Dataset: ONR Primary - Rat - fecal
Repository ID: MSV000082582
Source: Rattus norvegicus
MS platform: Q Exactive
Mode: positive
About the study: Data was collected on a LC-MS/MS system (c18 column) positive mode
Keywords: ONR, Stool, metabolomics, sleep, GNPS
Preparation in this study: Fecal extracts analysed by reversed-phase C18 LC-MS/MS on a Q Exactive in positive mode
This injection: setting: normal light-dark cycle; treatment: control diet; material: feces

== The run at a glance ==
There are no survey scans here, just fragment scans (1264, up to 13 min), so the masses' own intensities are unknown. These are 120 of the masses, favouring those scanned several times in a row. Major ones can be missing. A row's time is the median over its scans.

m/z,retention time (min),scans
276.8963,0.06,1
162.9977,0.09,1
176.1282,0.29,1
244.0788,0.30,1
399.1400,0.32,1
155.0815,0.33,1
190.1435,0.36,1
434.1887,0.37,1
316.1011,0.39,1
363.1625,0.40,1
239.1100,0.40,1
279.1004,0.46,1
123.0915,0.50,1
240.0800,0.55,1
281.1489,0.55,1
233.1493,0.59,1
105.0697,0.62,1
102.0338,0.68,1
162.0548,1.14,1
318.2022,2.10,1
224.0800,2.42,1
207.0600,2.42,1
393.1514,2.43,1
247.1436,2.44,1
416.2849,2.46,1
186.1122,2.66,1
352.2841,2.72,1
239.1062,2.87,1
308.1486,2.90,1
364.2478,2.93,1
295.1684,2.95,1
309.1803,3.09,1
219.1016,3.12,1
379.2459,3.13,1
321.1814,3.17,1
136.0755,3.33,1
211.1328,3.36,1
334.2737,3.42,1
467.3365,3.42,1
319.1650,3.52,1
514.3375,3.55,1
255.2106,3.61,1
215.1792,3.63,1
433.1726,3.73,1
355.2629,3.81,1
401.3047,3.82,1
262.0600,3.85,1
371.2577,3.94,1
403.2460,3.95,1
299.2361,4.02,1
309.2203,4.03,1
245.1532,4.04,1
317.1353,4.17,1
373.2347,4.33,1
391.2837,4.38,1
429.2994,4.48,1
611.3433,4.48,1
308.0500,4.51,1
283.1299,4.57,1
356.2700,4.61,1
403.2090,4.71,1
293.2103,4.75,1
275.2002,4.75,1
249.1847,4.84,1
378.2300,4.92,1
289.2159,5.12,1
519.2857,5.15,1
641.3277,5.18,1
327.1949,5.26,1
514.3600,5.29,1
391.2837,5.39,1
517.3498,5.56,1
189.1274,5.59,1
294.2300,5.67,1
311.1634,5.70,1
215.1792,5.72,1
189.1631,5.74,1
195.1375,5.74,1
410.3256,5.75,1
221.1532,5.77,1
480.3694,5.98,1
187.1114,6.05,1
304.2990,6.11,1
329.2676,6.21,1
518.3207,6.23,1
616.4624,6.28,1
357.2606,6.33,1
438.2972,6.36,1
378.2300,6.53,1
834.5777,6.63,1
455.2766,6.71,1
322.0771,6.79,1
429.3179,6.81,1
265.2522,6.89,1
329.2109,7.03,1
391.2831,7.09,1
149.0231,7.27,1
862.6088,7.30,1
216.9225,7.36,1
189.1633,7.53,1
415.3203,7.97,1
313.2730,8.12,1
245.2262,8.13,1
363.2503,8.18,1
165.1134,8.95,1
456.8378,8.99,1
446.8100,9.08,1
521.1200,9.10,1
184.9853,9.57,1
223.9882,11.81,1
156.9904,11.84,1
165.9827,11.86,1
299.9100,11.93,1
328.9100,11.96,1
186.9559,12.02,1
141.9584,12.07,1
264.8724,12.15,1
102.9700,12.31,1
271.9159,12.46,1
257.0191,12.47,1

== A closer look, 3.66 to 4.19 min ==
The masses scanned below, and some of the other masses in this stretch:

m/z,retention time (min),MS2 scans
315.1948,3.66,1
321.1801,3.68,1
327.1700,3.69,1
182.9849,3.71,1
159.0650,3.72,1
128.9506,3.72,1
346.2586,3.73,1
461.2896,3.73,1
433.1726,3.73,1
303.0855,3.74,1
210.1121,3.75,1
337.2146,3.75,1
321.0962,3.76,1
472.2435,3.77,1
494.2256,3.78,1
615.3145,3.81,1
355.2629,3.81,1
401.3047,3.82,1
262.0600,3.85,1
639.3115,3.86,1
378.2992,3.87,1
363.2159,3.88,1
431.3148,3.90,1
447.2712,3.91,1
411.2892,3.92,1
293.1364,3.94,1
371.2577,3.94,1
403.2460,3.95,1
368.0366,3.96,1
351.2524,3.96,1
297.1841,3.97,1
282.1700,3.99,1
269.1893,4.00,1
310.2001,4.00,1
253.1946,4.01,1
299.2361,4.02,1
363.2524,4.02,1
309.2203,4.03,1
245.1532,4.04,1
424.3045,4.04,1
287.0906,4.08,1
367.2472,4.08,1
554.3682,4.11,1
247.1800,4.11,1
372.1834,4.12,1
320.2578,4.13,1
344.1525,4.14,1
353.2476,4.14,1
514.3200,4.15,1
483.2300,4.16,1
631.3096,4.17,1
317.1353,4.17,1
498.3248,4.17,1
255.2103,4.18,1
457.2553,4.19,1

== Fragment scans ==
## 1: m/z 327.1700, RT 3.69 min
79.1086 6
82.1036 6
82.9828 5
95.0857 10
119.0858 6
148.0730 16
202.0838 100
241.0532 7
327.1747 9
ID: Low-mass fragments fit 119.0858 C9H11+, 95.0857 C7H11+. No formula scored well. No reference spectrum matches.

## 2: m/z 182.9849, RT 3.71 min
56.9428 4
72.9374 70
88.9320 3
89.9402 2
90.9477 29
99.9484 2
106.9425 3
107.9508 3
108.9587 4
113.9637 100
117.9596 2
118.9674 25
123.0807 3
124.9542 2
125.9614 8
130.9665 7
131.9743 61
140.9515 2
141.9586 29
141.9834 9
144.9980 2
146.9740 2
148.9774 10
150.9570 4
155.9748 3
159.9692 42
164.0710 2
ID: Reads as inorganic or metal-containing ion. Confidence 0.80.

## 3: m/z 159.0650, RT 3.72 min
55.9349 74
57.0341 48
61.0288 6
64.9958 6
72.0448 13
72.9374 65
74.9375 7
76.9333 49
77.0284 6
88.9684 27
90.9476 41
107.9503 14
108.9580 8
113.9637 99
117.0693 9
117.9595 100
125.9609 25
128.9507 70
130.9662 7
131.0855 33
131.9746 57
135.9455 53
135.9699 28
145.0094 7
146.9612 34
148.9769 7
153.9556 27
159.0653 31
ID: Ion formula probably C7H11O4+. This scan alone may not settle the call. Much of the strong signal is not assigned to this ion.

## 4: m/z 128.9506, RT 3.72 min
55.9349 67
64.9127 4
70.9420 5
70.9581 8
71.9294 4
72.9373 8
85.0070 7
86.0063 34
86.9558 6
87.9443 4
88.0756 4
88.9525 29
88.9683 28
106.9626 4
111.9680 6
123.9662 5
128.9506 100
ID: Reads as inorganic or metal-containing ion. Confidence 0.80.

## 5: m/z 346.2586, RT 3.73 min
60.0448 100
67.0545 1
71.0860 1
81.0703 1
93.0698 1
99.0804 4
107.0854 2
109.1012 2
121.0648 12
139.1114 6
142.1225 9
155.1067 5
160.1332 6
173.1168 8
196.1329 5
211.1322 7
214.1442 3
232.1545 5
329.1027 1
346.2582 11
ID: Ion C18H36NO5+, likely [M+H]+ of C18H35NO5; structure open. This scan alone may not settle the call. Confidence 0.71.
Peaks:
60.0448 C2H6NO+
99.0804 C6H11O+
121.0648 C8H9O+
139.1114 C9H15O+
142.1225 C8H16NO+
155.1067 C9H15O2+ loss of C9H21NO3
160.1332 C8H18NO2+ loss of C10H18O3
173.1168 C9H17O3+ loss of C9H19NO2
232.1545 C11H22NO4+ loss of C7H14O
346.2582 precursor

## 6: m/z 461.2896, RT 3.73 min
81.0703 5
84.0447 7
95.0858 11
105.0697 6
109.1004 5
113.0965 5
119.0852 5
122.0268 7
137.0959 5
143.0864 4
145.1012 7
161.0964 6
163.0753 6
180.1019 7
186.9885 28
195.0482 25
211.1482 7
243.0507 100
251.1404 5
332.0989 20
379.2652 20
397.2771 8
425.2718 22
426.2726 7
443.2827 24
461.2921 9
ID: The ion is C27H41O6+. This scan alone may not settle the call. Much of the strong signal is not assigned to this ion.

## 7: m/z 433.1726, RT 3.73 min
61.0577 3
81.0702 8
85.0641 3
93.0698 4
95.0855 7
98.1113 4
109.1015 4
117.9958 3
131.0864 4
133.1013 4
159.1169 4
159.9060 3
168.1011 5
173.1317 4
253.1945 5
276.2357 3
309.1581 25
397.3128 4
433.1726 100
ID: Ion formula probably C23H26N2NaO5+. Confidence 0.55.
Peaks:
81.0702 C6H9+
85.0641 C5H9O+
93.0698 C7H9+
95.0855 C7H11+
109.1015 C8H13+
131.0864 C10H11+
133.1013 C10H13+
159.1169 C12H15+
168.1011 C9H14NO2+
173.1317 C13H17+
253.1945 C19H25+ loss of C4HN2NaO5
309.1581 C17H22N2NaO2+ loss of C6H4O3
433.1726 precursor

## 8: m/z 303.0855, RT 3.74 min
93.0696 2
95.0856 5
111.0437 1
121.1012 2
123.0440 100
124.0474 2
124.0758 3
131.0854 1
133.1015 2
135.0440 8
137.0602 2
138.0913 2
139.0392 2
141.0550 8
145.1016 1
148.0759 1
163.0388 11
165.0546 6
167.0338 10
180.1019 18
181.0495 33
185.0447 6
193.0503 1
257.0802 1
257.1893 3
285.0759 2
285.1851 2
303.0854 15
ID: Ion C16H15O6+, likely [M+H]+ of C16H14O6; structure open. Confidence 0.97.
Peaks:
123.0440 C7H7O2+ loss of C9H8O4
135.0440 C8H7O2+ loss of C8H8O4
141.0550 C7H9O3+ loss of C9H6O3
163.0388 C9H7O3+ loss of C7H8O3
165.0546 C9H9O3+ loss of C7H6O3
167.0338 C8H7O4+ loss of C8H8O2
181.0495 C9H9O4+ loss of C7H6O2
185.0447 C8H9O5+ loss of C8H6O
303.0854 precursor
Possible structures for C16H14O6 [M+H]+ (probability):
Cc1c(O)cc(O)c2c1OCC(c1ccc(O)cc1O)C2=O: 7%
5,7,3',4'-Tetrahydroxy-8-methylisoflavan, Cc1c(O)cc(O)c2c1OCC(c1ccc(O)c(O)c1)C2=O: 5%
none of these: 88%

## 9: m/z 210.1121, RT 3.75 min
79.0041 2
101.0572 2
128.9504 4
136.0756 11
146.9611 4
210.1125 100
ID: Ion C11H16NO3+, likely [M+H]+ of C11H15NO3; structure open.

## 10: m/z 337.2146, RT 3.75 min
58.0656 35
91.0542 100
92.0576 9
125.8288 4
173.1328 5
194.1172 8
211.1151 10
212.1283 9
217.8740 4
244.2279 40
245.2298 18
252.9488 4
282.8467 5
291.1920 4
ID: Ion formula probably C21H30NaO2+. Another ion of the same compound would help confirm this. Confidence 0.78.
Peaks:
91.0542 C7H7+
173.1328 C13H17+ loss of C8H13NaO2

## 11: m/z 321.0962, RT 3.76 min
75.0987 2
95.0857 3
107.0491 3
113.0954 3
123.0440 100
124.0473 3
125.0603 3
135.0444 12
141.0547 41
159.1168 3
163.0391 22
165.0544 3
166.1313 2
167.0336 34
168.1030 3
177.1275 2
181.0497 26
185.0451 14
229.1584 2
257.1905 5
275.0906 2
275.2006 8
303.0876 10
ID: Ion C16H17O7+, likely [M+H]+ of C16H16O7; structure open. Confidence 0.98.
Peaks:
123.0440 C7H7O2+ loss of C9H10O5
135.0444 C8H7O2+ loss of C8H10O5
141.0547 C7H9O3+ loss of C9H8O4
163.0391 C9H7O3+ loss of C7H10O4
167.0336 C8H7O4+ loss of C8H10O3
181.0497 C9H9O4+ loss of C7H8O3
185.0451 C8H9O5+ loss of C8H8O2
303.0876 C16H15O6+ loss of H2O
Possible structures for C16H16O7 [M+H]+ (probability):
COc1cc(O)c(C(=O)C(O)Cc2ccc(O)c(O)c2)c(O)c1 (in silico): 12%
none of these: 88%

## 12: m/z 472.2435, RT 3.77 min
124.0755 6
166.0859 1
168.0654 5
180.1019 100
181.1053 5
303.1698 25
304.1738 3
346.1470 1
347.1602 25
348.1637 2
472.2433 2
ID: The ion is C25H34N3O6+. This scan alone may not settle the call. Confidence 0.92.
Peaks:
124.0755 C7H10NO+
168.0654 C8H10NO3+
180.1019 C10H14NO2+
303.1698 C17H23N2O3+ loss of C8H11NO3
347.1602 C18H23N2O5+ loss of C7H11NO
472.2433 precursor

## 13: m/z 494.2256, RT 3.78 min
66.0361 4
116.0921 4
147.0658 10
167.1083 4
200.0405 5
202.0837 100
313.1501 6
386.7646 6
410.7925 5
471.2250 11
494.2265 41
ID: Ion formula probably C25H33N3NaO6+. Another ion of the same compound would help confirm this. Confidence 0.88.
Peaks:
147.0658 C6H11O4+
202.0837 C10H13NNaO2+
494.2265 precursor

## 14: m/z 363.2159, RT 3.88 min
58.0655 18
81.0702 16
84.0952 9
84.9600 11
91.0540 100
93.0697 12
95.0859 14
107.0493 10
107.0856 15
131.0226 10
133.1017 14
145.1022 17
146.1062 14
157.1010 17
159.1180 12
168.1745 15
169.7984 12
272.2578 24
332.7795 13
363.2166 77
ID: The ion is C21H31O5+. Confidence 0.95.
Peaks:
81.0702 C6H9+
91.0540 C7H7+
93.0697 C7H9+
95.0859 C7H11+
107.0493 C7H7O+
107.0856 C8H11+
133.1017 C10H13+
157.1010 C12H13+
363.2166 precursor

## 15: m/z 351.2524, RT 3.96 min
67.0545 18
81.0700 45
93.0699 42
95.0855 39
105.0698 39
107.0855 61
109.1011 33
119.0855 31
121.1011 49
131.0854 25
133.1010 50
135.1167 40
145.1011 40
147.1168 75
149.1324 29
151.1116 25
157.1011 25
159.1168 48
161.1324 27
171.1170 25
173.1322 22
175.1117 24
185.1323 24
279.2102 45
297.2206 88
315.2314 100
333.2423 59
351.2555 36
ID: Ion C21H35O4+, likely [M+H]+ of C21H34O4; structure open. Confidence 0.95. Class: Steroids and steroid derivatives.
Peaks:
67.0545 C5H7+
81.0700 C6H9+
93.0699 C7H9+
95.0855 C7H11+
105.0698 C8H9+
107.0855 C8H11+
109.1011 C8H13+
119.0855 C9H11+
121.1011 C9H13+
131.0854 C10H11+
133.1010 C10H13+
135.1167 C10H15+
145.1011 C11H13+
147.1168 C11H15+
149.1324 C11H17+
151.1116 C10H15O+
157.1011 C12H13+
159.1168 C12H15+ loss of C9H20O4
161.1324 C12H17+ loss of C9H18O4
171.1170 C13H15+
173.1322 C13H17+ loss of C8H18O4
175.1117 C12H15O+ loss of C9H20O3
185.1323 C14H17+
279.2102 C21H27+
297.2206 C21H29O+ loss of 3 H2O
315.2314 C21H31O2+ loss of 2 H2O
333.2423 C21H33O3+ loss of H2O
351.2555 precursor
Possible structures for C21H34O4 [M+H]+ (probability):
3alpha,20alpha,21-Trihydroxy-5beta-pregnane-11-one, CC12CC(=O)C3C(CCC4CC(O)CCC43C)C1CCC2C(O)CO: 30%
Pregnanetriolone, CC(O)C1(O)CCC2C3CCC4CC(O)CCC4(C)C3C(=O)CC21C: 7%
none of these: 63%

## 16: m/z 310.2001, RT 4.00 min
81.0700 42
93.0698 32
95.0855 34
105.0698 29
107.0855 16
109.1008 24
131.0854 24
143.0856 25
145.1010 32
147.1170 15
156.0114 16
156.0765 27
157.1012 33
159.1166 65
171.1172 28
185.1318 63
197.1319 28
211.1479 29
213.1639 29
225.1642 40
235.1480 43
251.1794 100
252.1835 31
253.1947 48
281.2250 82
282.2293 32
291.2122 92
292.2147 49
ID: Low-mass fragments fit 159.1166 C12H15+, 147.1170 C11H15+, 145.1010 C11H13+, 131.0854 C10H11+, 109.1008 C8H13+, 107.0855 C8H11+, 105.0698 C8H9+, 95.0855 C7H11+, 93.0698 C7H9+, 81.0700 C6H9+. No formula scored well. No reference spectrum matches.

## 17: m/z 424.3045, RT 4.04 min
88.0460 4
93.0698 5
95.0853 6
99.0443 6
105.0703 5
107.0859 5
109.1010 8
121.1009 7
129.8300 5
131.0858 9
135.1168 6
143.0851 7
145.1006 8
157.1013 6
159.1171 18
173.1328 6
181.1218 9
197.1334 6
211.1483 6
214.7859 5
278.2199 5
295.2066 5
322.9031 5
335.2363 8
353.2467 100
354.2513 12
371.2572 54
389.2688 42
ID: The ion is C24H42NO5+. Confidence 1.00. Class: Steroids and steroid derivatives.
Peaks:
93.0698 C7H9+
95.0853 C7H11+
99.0443 C5H7O2+
105.0703 C8H9+
107.0859 C8H11+
109.1010 C8H13+
121.1009 C9H13+
131.0858 C10H11+
135.1168 C10H15+
143.0851 C11H11+
145.1006 C11H13+
157.1013 C12H13+
159.1171 C12H15+
173.1328 C13H17+
181.1218 C11H17O2+
197.1334 C15H17+
211.1483 C16H19+
295.2066 C21H27O+
335.2363 C24H31O+
353.2467 C24H33O2+
371.2572 C24H35O3+ loss of 2 H2O + NH3
389.2688 C24H37O4+ loss of H2O + NH3

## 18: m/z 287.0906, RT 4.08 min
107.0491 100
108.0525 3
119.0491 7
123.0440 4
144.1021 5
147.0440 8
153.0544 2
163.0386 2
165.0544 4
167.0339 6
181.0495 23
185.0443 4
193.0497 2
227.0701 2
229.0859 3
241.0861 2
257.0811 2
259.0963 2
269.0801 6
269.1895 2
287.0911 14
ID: Ion C16H15O5+, likely [M+H]+ of C16H14O5; structure open. Confidence 0.86.
Peaks:
107.0491 C7H7O+ loss of C9H8O4
119.0491 C8H7O+ loss of C8H8O4
123.0440 C7H7O2+ loss of C9H8O3
147.0440 C9H7O2+ loss of C7H8O3
165.0544 C9H9O3+ loss of C7H6O2
167.0339 C8H7O4+ loss of C8H8O
181.0495 C9H9O4+ loss of C7H6O
185.0443 C8H9O5+ loss of C8H6
269.0801 C16H13O4+ loss of H2O
287.0911 precursor

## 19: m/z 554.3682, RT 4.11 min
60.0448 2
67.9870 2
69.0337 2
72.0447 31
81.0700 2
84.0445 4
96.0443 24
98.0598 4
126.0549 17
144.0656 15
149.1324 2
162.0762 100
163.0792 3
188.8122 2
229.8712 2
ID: The ion is C30H52NO8+. Confidence 0.91.
Peaks:
72.0447 C3H6NO+
96.0443 C5H6NO+
126.0549 C6H8NO2+
144.0656 C6H10NO3+
162.0762 C6H12NO4+

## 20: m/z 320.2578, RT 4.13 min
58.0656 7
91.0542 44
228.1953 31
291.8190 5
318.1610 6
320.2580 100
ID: Ion C20H34NO2+, likely [M]+ of C20H34NO2; structure open. Confidence 0.94.
Peaks:
58.0656 C3H8N+
91.0542 C7H7+
228.1953 C13H26NO2+ loss of C7H8
320.2580 precursor
Possible structures for C20H34NO2 [M]+ (probability):
C[N+](C)(CCCCCCCCCCC(=O)O)Cc1ccccc1 (in silico): 17%
none of these: 83%

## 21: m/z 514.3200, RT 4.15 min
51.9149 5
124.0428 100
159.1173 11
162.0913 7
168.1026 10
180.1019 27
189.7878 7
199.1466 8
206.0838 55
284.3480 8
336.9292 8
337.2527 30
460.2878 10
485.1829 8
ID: Ion C27H48NO6S+, likely [M+H]+ of C27H47NO6S; structure open. Confidence 0.94.
Peaks:
124.0428 C3H10NO2S+
159.1173 C12H15+
162.0913 C10H12NO+
168.1026 C9H14NO2+
180.1019 C10H14NO2+
206.0838 C8H16NO3S+
337.2527 C24H33O+
460.2878 C27H42NO3S+ loss of 3 H2O
Possible structures for C27H47NO6S [M+H]+ (probability):
CC(CCC(=O)NCCS(C)(=O)=O)C1CCC2C3C(O)CC4CC(O)CCC4(C)C3CC(O)C12C: 16%
CC(CCC(=O)NCCS(C)(=O)=O)C1CCC2C3C(O)C(O)C4CC(O)CCC4(C)C3CCC12C (in silico): 4%
none of these: 80%

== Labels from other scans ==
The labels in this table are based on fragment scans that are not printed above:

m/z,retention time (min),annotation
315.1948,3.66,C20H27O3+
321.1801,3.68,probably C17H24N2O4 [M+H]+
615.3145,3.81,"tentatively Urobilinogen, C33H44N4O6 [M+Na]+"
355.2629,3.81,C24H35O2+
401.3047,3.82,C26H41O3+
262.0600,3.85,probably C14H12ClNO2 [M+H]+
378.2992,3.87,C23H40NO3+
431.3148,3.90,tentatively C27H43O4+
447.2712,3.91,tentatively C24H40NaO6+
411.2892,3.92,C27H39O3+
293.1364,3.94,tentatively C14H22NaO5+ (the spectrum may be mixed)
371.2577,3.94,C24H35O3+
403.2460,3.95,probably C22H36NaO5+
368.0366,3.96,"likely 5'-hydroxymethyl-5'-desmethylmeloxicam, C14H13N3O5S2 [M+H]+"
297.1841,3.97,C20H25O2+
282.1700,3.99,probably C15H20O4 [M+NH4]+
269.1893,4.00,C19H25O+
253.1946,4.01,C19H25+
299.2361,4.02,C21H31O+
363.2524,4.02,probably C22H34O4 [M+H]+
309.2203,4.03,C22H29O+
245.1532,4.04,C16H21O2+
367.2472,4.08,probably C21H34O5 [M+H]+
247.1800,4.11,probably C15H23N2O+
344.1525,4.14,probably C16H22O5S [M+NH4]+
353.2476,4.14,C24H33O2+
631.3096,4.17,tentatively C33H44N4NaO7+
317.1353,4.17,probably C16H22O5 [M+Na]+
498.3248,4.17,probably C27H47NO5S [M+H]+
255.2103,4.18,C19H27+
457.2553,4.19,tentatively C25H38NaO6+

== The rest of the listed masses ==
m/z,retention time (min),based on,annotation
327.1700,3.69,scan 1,not assigned
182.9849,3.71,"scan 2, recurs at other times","probably an inorganic or metal-containing ion (perhaps background, or a peak's tail)"
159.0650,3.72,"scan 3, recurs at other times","tentatively C7H11O4+ (the spectrum may be mixed) (perhaps background, or a peak's tail)"
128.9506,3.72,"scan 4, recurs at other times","probably an inorganic or metal-containing ion (perhaps background, or a peak's tail)"
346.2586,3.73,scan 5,probably C18H35NO5 [M+H]+
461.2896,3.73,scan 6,probably C27H41O6+ (the spectrum may be mixed)
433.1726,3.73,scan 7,tentatively C23H26N2NaO5+
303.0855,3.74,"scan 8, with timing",probably [M+H-H2O]+ of the molecule that gives 321.0962 (C16H16O7)
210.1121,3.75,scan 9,probably C11H15NO3 [M+H]+
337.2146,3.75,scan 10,tentatively C21H30NaO2+
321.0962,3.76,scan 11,probably C16H16O7 [M+H]+
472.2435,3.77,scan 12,probably C25H34N3O6+
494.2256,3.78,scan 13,tentatively C25H33N3NaO6+
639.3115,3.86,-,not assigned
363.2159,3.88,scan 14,C21H31O5+
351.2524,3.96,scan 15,probably C21H34O4 [M+H]+
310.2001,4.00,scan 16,not assigned
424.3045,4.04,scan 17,C24H42NO5+
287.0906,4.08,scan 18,probably C16H14O5 [M+H]+
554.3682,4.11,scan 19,C30H52NO8+
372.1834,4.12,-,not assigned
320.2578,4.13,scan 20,probably C20H34NO2 [M]+
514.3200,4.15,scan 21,probably C27H47NO6S [M+H]+
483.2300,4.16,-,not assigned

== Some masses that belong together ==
- At 3.76 min, 2 masses probably come from one molecule, C16H16O7: 321.0962 [M+H]+ and 303.0855 [M+H-H2O]+.